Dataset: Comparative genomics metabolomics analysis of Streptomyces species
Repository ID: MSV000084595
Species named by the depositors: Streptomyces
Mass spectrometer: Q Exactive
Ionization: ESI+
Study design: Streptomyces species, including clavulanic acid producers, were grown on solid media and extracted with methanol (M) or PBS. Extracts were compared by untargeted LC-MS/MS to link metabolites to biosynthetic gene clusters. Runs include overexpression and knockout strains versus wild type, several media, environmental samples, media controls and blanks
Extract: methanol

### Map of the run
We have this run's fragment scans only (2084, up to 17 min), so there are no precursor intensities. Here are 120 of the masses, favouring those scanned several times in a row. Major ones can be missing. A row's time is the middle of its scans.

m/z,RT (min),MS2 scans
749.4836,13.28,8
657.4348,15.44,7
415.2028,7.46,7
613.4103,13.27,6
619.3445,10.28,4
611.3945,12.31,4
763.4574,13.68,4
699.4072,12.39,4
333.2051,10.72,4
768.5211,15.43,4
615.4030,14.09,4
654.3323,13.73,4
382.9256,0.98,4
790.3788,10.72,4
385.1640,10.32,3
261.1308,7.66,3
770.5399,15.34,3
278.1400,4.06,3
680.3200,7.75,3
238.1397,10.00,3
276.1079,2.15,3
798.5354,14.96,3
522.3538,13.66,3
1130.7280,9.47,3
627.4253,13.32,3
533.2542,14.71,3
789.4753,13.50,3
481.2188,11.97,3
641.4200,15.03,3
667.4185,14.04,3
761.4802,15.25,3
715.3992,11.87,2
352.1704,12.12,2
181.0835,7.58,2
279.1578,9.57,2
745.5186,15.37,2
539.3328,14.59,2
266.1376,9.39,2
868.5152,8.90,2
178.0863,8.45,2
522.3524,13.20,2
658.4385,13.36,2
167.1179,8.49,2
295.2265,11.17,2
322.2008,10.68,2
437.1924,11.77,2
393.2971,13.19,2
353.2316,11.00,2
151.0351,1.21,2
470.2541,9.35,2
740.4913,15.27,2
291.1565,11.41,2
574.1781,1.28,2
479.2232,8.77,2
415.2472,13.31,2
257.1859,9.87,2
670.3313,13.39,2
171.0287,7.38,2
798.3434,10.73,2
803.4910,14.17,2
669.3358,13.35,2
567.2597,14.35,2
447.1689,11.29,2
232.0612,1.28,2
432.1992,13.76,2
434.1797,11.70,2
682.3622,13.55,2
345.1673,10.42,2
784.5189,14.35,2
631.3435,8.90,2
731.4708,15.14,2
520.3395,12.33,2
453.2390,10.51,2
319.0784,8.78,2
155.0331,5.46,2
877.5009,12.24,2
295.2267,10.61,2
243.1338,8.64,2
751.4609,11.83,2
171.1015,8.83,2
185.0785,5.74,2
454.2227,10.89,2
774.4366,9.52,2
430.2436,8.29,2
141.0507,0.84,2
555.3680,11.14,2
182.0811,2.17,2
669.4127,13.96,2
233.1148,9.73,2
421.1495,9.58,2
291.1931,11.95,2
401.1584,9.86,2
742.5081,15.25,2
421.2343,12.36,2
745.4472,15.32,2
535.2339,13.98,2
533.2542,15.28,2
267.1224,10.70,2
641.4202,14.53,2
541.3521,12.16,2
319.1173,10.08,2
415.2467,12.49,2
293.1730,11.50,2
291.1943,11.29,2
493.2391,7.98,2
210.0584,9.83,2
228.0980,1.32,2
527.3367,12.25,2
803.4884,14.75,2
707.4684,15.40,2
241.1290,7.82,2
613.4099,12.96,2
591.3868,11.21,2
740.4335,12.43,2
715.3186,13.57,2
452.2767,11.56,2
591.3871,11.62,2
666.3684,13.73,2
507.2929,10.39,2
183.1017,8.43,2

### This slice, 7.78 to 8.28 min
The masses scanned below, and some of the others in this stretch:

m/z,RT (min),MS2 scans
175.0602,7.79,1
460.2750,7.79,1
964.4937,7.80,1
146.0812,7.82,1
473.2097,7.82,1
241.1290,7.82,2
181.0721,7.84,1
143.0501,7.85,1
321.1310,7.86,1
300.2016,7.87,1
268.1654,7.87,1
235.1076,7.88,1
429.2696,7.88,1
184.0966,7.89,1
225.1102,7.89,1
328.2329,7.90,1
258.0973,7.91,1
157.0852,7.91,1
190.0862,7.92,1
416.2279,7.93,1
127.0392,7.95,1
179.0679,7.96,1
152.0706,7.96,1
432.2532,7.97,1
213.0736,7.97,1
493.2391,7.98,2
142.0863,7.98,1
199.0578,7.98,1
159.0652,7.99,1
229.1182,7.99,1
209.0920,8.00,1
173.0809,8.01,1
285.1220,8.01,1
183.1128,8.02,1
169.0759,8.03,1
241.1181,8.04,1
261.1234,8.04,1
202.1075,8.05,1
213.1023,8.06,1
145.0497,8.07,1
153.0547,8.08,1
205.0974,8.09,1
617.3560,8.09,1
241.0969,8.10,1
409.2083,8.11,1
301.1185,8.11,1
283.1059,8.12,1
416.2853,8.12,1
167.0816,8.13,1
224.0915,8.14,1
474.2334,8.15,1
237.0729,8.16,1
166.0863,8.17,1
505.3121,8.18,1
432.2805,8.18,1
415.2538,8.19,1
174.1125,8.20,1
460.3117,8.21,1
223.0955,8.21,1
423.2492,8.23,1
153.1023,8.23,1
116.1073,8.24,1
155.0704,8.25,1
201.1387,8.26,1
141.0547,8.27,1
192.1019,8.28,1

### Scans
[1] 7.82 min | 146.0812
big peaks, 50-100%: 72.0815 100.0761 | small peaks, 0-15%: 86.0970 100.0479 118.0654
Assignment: Fragments: 100.0761 C5H10NO+, 72.0815 C4H10N+. Likely formula C6H11NO3 ([M+H]+, ion C6H12NO3+). Estimated probability 0.98. Likely class: Carboxylic acids and derivatives.

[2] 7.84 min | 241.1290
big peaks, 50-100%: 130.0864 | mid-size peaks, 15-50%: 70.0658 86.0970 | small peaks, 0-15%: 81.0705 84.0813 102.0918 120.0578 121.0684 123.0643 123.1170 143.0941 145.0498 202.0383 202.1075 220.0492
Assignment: Formula candidates: C10H17N4O3+, score 0.30. Fragments with one fitting formula: 130.0864 C6H12NO2+, 102.0918 C5H12NO+, 86.0970 C5H12N+, 84.0813 C5H10N+, 70.0658 C4H8N+.

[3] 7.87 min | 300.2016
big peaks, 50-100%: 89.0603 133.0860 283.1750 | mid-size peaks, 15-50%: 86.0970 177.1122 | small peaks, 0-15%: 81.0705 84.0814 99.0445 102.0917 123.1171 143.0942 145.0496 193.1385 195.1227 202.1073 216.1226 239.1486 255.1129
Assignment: Hexaethylene glycol, OCCOCCOCCOCCOCCOCCO; C12H26O7, [M+NH4]+. No standard was run. Estimated probability 0.91. Likely class: Organooxygen compounds.
Candidates for C12H26O7 [M+NH4]+, with the chance of each: Hexaethylene glycol, OCCOCCOCCOCCOCCOCCO (0.91); other (0.09)

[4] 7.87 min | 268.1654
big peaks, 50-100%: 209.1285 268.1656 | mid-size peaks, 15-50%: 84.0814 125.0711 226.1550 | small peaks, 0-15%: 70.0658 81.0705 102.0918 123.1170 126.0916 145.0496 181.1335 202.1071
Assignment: Fragment formulas: 226.1550 C11H20N3O2+, 209.1285 C11H17N2O2+, 125.0711 C6H9N2O+, 123.1170 C9H15+, 84.0814 C5H10N+, 70.0658 C4H8N+. Likely formula C13H21N3O3 ([M+H]+, ion C13H22N3O3+). Estimated probability 0.93. Likely class: Carboxylic acids and derivatives.
Candidates for C13H21N3O3 [M+H]+, with the chance of each: CC(=O)NCCCCC1NC(=O)C2CCCN2C1=O (in silico) (0.21); other (0.79)

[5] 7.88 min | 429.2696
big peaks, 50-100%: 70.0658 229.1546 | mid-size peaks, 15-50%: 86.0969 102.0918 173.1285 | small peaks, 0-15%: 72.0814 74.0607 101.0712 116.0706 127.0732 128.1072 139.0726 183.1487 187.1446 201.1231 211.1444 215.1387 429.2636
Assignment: Assigned product ions: 229.1546 C11H21N2O3+, 173.1285 C8H17N2O2+, 86.0969 C5H12N+, 70.0658 C4H8N+. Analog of diprotin A (CCC(C)C(N)C(=O)N1CCCC1C(=O)NC(C(=O)O)C(C)CC); mass difference +87.0320, +C3H5NO2. Ion C20H37N4O6+, neutral C20H36N4O6. Treat the relationship as a lead only.

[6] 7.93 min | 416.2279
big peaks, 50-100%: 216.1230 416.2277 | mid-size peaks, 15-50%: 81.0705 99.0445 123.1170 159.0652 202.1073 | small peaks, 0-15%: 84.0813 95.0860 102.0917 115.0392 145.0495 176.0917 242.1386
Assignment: Assigned ions: 216.1230 C10H18NO4+, 159.0652 C7H11O4+. Ion formula C20H34NO8+; adduct and structure open. Estimated probability 0.98.

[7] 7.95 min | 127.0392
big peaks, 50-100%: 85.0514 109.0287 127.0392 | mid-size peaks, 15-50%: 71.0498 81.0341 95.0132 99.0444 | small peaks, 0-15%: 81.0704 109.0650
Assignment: Peaks explained: 109.0287 C6H5O2+, 99.0444 C5H7O2+, 95.0132 C5H3O2+, 81.0341 C5H5O+, 71.0498 C4H7O+. Ion formula C6H7O3+; adduct and structure open. Estimated probability 1.00. Likely class: Phenols.

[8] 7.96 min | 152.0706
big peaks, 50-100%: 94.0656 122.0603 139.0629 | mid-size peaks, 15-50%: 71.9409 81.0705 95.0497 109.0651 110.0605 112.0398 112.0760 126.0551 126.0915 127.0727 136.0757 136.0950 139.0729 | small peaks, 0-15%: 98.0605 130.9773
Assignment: Fragment formulas: 122.0603 C7H8NO+, 109.0651 C7H9O+, 94.0656 C6H8N+. Ion formula C8H10NO2+; adduct and structure open. Estimated probability 0.99.

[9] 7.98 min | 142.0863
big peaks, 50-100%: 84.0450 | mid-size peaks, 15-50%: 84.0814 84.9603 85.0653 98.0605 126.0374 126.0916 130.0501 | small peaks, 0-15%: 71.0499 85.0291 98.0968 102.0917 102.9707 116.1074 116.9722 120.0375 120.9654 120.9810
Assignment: Peaks explained: 84.0814 C5H10N+, 84.0450 C4H6NO+. Ion formula C7H12NO2+; adduct and structure open. Estimated probability 0.99.

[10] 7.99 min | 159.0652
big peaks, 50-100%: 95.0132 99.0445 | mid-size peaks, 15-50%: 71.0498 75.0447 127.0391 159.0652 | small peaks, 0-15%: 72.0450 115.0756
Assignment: Fragments: 127.0391 C6H7O3+, 99.0445 C5H7O2+, 95.0132 C5H3O2+, 75.0447 C3H7O2+. Ion formula C7H11O4+; adduct and structure open. Estimated probability 1.00.

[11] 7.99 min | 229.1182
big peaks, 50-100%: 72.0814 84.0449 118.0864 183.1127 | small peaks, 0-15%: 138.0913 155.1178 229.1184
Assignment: Peaks explained: 183.1127 C9H15N2O2+, 118.0864 C5H12NO2+, 84.0449 C4H6NO+, 72.0814 C4H10N+. Ion formula C10H17N2O4+; adduct and structure open. Estimated probability 1.00. Likely class: Carboxylic acids and derivatives.
Candidates for C10H16N2O4 [M+H]+, with the chance of each: Pyroglutamylvaline, CC(C)C(NC(=O)C1CCC(=O)N1)C(=O)O (0.29); 3-(3,6-dioxo-5-propan-2-ylpiperazin-2-yl)propanoic acid, CC(C)C1NC(=O)C(CCC(=O)O)NC1=O (0.07); other (0.64)

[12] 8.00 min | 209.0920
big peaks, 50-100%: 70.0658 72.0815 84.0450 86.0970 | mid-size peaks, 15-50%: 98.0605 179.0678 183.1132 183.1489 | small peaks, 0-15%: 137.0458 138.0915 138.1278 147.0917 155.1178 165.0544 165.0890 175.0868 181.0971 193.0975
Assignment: Peaks explained: 98.0605 C5H8NO+, 84.0450 C4H6NO+, 72.0815 C4H10N+, 70.0658 C4H8N+. Ion formula probably C10H13N2O3+. Estimated probability 0.65.

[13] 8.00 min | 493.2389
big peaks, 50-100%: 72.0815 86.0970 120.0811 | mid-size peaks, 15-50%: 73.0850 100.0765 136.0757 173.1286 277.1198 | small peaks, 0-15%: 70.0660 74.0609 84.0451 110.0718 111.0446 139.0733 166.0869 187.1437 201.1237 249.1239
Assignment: Fragments with one fitting formula: 173.1286 C8H17N2O2+, 136.0757 C8H10NO+, 120.0811 C8H10N+, 86.0970 C5H12N+, 72.0815 C4H10N+.

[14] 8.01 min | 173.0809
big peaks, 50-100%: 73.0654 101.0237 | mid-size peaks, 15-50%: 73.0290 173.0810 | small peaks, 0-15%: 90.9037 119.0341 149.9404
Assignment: Fragments: 101.0237 C4H5O3+, 73.0654 C4H9O+, 73.0290 C3H5O2+. Ion formula C8H13O4+; adduct and structure open. Estimated probability 1.00.

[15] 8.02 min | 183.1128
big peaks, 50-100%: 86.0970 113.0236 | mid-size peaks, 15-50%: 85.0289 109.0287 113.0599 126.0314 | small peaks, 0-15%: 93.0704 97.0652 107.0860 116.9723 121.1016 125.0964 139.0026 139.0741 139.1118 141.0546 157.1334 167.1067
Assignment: Ion formula C9H15N2O2+; adduct and structure open. Another ion of the same compound would help confirm this. Estimated probability 0.96.

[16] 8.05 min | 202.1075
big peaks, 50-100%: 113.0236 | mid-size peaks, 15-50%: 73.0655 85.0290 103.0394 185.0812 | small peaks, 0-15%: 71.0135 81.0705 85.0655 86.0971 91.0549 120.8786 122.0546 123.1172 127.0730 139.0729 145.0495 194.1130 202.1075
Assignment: Fragment formulas: 185.0812 C9H13O4+, 113.0236 C5H5O3+, 103.0394 C4H7O3+. Ion formula probably C9H16NO4+. Estimated probability 0.79.

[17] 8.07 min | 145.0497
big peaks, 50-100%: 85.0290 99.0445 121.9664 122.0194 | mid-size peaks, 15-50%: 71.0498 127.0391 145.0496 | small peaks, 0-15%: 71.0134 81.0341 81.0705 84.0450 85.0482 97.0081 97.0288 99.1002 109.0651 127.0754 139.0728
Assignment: Assigned product ions: 127.0391 C6H7O3+, 99.0445 C5H7O2+, 85.0290 C4H5O2+, 71.0498 C4H7O+. Ion formula C6H9O4+; adduct and structure open. Estimated probability 1.00.

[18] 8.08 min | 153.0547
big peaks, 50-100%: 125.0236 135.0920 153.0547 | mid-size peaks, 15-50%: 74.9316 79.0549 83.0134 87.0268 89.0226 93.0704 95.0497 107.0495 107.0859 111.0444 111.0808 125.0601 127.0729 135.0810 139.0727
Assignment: Fragments: 125.0601 C7H9O2+, 125.0236 C6H5O3+, 111.0444 C6H7O2+, 107.0495 C7H7O+, 83.0134 C4H3O2+, 79.0549 C6H7+. Ion formula C8H9O3+; adduct and structure open.

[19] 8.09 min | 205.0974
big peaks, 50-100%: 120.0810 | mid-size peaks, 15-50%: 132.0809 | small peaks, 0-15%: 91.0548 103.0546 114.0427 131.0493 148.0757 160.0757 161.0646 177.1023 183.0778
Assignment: Fragment formulas: 177.1023 C10H13N2O+, 132.0809 C9H10N+, 120.0810 C8H10N+, 91.0548 C7H7+. Ion formula C11H13N2O2+; adduct and structure open. Estimated probability 1.00. Likely class: Carboxylic acids and derivatives.

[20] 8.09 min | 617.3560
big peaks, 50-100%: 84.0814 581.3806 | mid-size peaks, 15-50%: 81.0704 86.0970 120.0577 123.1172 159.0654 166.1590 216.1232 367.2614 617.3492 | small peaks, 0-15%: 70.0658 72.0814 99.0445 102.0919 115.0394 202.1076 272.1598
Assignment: Precursor loses HCl to 581.3806. Fragments with one fitting formula: 166.1590 C11H20N+, 159.0654 C7H11O4+, 123.1172 C9H15+, 86.0970 C5H12N+, 84.0814 C5H10N+.

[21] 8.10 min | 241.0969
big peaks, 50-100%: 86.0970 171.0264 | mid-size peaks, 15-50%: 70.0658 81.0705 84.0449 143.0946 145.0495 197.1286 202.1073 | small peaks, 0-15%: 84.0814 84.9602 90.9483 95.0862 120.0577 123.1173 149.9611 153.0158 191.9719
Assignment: Ion formula C14H13N2O2+; adduct and structure open. A better scan would help confirm this. Much of the strong signal is not assigned to this ion.

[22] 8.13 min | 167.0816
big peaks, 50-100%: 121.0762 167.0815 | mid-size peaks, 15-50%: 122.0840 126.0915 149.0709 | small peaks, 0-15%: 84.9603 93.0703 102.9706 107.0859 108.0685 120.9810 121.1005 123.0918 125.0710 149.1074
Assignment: Assigned product ions: 149.0709 C8H9N2O+, 123.0918 C7H11N2+, 121.0762 C7H9N2+, 93.0703 C7H9+. Likely formula C8H10N2O2 ([M+H]+, ion C8H11N2O2+). Estimated probability 0.96.

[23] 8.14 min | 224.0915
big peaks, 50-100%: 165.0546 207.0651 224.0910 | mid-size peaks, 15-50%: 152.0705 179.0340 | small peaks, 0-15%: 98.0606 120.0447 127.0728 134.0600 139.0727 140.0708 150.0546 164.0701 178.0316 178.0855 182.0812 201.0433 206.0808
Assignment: Fragment formulas: 207.0651 C11H11O4+, 165.0546 C9H9O3+, 152.0705 C8H10NO2+. Likely formula C11H13NO4 ([M+H]+, ion C11H14NO4+). Estimated probability 0.78.

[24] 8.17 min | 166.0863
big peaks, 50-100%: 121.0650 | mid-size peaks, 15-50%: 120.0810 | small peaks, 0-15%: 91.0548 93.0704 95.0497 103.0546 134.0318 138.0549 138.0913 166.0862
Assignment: Fragment formulas: 121.0650 C8H9O+, 120.0810 C8H10N+, 93.0704 C7H9+. Ion formula C9H12NO2+; adduct and structure open. Estimated probability 1.00.

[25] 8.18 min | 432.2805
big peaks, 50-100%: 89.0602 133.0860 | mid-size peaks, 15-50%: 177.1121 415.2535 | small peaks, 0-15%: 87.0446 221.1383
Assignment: Fragments: 133.0860 C6H13O3+, 89.0602 C4H9O2+. Likely Nonaethylene glycol, OCCOCCOCCOCCOCCOCCOCCOCCOCCO (C18H38O10, [M+NH4]+). Estimated probability 0.88. Likely class: Organooxygen compounds.
Candidates for C18H38O10 [M+NH4]+, with the chance of each: Nonaethylene glycol, OCCOCCOCCOCCOCCOCCOCCOCCOCCO (0.88); other (0.12)

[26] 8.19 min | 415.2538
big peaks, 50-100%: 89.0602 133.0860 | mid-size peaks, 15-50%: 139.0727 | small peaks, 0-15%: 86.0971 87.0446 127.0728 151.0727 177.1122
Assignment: Elutes with scan 25, and the two masses fit one molecule, C18H38O10, as [M+NH4]+ there and [M+H]+ here. Peaks explained: 133.0860 C6H13O3+, 89.0602 C4H9O2+. Level 3: C18H38O10 | [M+H]+ | Nonaethylene glycol or isomer | OCCOCCOCCOCCOCCOCCOCCOCCOCCO. Class: Organooxygen compounds.

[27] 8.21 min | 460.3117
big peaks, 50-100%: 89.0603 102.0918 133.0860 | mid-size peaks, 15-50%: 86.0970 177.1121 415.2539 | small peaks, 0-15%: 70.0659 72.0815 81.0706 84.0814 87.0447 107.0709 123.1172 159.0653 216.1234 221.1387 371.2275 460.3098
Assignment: Assigned ions: 415.2539 C18H39O10+, 133.0860 C6H13O3+, 89.0603 C4H9O2+. Ion formula probably C20H46NO10+. Estimated probability 0.76. Likely class: Organooxygen compounds.

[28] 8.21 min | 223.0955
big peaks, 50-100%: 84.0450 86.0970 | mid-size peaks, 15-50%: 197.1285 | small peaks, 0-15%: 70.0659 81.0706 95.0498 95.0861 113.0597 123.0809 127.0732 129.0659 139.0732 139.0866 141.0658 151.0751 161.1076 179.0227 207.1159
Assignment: Fragments with one fitting formula: 129.0659 C5H9N2O2+, 123.0809 C8H11O+, 113.0597 C6H9O2+, 86.0970 C5H12N+, 84.0450 C4H6NO+.

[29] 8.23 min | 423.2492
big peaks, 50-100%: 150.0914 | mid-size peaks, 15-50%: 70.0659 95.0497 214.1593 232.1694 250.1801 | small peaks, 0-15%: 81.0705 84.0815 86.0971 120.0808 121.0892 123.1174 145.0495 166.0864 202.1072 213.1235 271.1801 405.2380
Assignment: Ion formula probably C22H35N2O6+. A better scan would help confirm this. Estimated probability 0.82.

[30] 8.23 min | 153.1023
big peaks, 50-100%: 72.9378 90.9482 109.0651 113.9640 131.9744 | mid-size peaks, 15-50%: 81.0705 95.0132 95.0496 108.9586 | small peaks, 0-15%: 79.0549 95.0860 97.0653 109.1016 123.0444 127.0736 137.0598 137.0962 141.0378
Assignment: Ion formula probably C8H13N2O+. This spectrum alone may not be enough to confirm it. Much of the strong signal is not assigned to this ion.

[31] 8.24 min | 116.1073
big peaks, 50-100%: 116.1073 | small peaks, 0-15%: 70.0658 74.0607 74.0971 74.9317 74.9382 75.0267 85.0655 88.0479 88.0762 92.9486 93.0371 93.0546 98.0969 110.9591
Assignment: Fragments: 98.0969 C6H12N+, 74.0971 C4H12N+, 74.0607 C3H8NO+, 70.0658 C4H8N+. Ion formula C6H14NO+; adduct and structure open. Estimated probability 1.00.

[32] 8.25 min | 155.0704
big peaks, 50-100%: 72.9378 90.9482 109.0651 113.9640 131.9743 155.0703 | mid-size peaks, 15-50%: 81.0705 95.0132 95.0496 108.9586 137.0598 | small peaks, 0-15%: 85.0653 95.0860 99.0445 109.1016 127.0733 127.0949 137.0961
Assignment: Peaks explained: 109.0651 C7H9O+, 95.0132 C5H3O2+, 81.0705 C6H9+. Ion formula C8H11O3+; adduct and structure open. Much of the strong signal is not assigned to this ion.

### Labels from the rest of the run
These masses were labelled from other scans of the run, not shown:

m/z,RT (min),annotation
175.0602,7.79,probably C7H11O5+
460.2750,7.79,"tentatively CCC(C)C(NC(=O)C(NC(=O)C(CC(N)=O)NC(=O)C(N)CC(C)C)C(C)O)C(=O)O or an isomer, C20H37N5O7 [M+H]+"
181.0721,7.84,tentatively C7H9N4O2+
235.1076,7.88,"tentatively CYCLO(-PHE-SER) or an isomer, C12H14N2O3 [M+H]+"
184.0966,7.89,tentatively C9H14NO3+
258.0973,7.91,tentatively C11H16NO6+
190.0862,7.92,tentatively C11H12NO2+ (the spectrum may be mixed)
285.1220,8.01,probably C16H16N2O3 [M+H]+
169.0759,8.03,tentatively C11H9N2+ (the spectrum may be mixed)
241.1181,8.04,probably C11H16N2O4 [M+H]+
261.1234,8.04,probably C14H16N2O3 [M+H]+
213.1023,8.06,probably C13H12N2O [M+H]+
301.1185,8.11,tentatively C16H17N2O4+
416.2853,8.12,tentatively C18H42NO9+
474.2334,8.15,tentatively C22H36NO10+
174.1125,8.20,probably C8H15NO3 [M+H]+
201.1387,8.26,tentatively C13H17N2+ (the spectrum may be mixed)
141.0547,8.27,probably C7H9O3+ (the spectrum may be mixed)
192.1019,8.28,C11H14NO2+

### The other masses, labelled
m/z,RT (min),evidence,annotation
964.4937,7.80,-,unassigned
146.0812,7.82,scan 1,probably C6H11NO3 [M+H]+
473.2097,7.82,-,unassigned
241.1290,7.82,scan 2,unassigned
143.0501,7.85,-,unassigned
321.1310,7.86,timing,"probably [M+K]+ of the molecule that gives 300.2016 (Hexaethylene glycol), usually a lab contaminant"
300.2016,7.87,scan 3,"Hexaethylene glycol, C12H26O7 [M+NH4]+, usually a lab contaminant"
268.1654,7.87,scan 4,probably C13H21N3O3 [M+H]+
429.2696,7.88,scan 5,C20H37N4O6+
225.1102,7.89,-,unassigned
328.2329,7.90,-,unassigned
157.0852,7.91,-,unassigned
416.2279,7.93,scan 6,C20H34NO8+
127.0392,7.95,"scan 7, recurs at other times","C6H7O3+ (perhaps background, or a peak's tail)"
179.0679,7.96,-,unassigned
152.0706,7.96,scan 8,C8H10NO2+
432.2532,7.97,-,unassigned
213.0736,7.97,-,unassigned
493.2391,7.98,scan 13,unassigned
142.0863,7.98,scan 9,C7H12NO2+
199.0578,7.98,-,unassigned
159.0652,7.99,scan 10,C7H11O4+
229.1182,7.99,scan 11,C10H17N2O4+
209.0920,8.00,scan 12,tentatively C10H13N2O3+
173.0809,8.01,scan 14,C8H13O4+
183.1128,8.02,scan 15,probably C9H15N2O2+
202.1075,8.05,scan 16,tentatively C9H16NO4+
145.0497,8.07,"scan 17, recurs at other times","C6H9O4+ (perhaps background, or a peak's tail)"
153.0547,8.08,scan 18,probably C8H9O3+
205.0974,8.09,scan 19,C11H13N2O2+
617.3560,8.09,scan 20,unassigned
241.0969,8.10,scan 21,probably C14H13N2O2+ (the spectrum may be mixed)
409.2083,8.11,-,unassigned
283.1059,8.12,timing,probably [M+Na]+ of the molecule that gives 261.1234 (C14H16N2O3)
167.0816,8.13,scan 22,probably C8H10N2O2 [M+H]+
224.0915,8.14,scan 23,probably C11H13NO4 [M+H]+
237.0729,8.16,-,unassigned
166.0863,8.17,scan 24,C9H12NO2+
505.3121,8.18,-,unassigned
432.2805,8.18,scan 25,"likely Nonaethylene glycol, C18H38O10 [M+NH4]+, usually a lab contaminant"
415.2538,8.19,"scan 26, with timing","probably [M+H]+ of the molecule that gives 432.2805 (likely Nonaethylene glycol), usually a lab contaminant"
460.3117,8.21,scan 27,tentatively C20H46NO10+
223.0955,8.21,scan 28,unassigned
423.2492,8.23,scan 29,tentatively C22H35N2O6+
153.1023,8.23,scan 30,tentatively C8H13N2O+ (the spectrum may be mixed)
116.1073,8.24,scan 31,C6H14NO+
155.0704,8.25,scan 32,probably C8H11O3+ (the spectrum may be mixed)

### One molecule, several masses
- At 7.87 min, 2 masses probably come from one molecule, Hexaethylene glycol (C12H26O7), usually a lab contaminant: 300.2016 [M+NH4]+ and 321.1310 [M+K]+.
- At 8.04 min, 2 masses probably come from one molecule, C14H16N2O3: 261.1234 [M+H]+ and 283.1059 [M+Na]+.
- At 8.18 min, 2 masses probably come from one molecule, likely Nonaethylene glycol (C18H38O10), usually a lab contaminant: 432.2805 [M+NH4]+ and 415.2538 [M+H]+.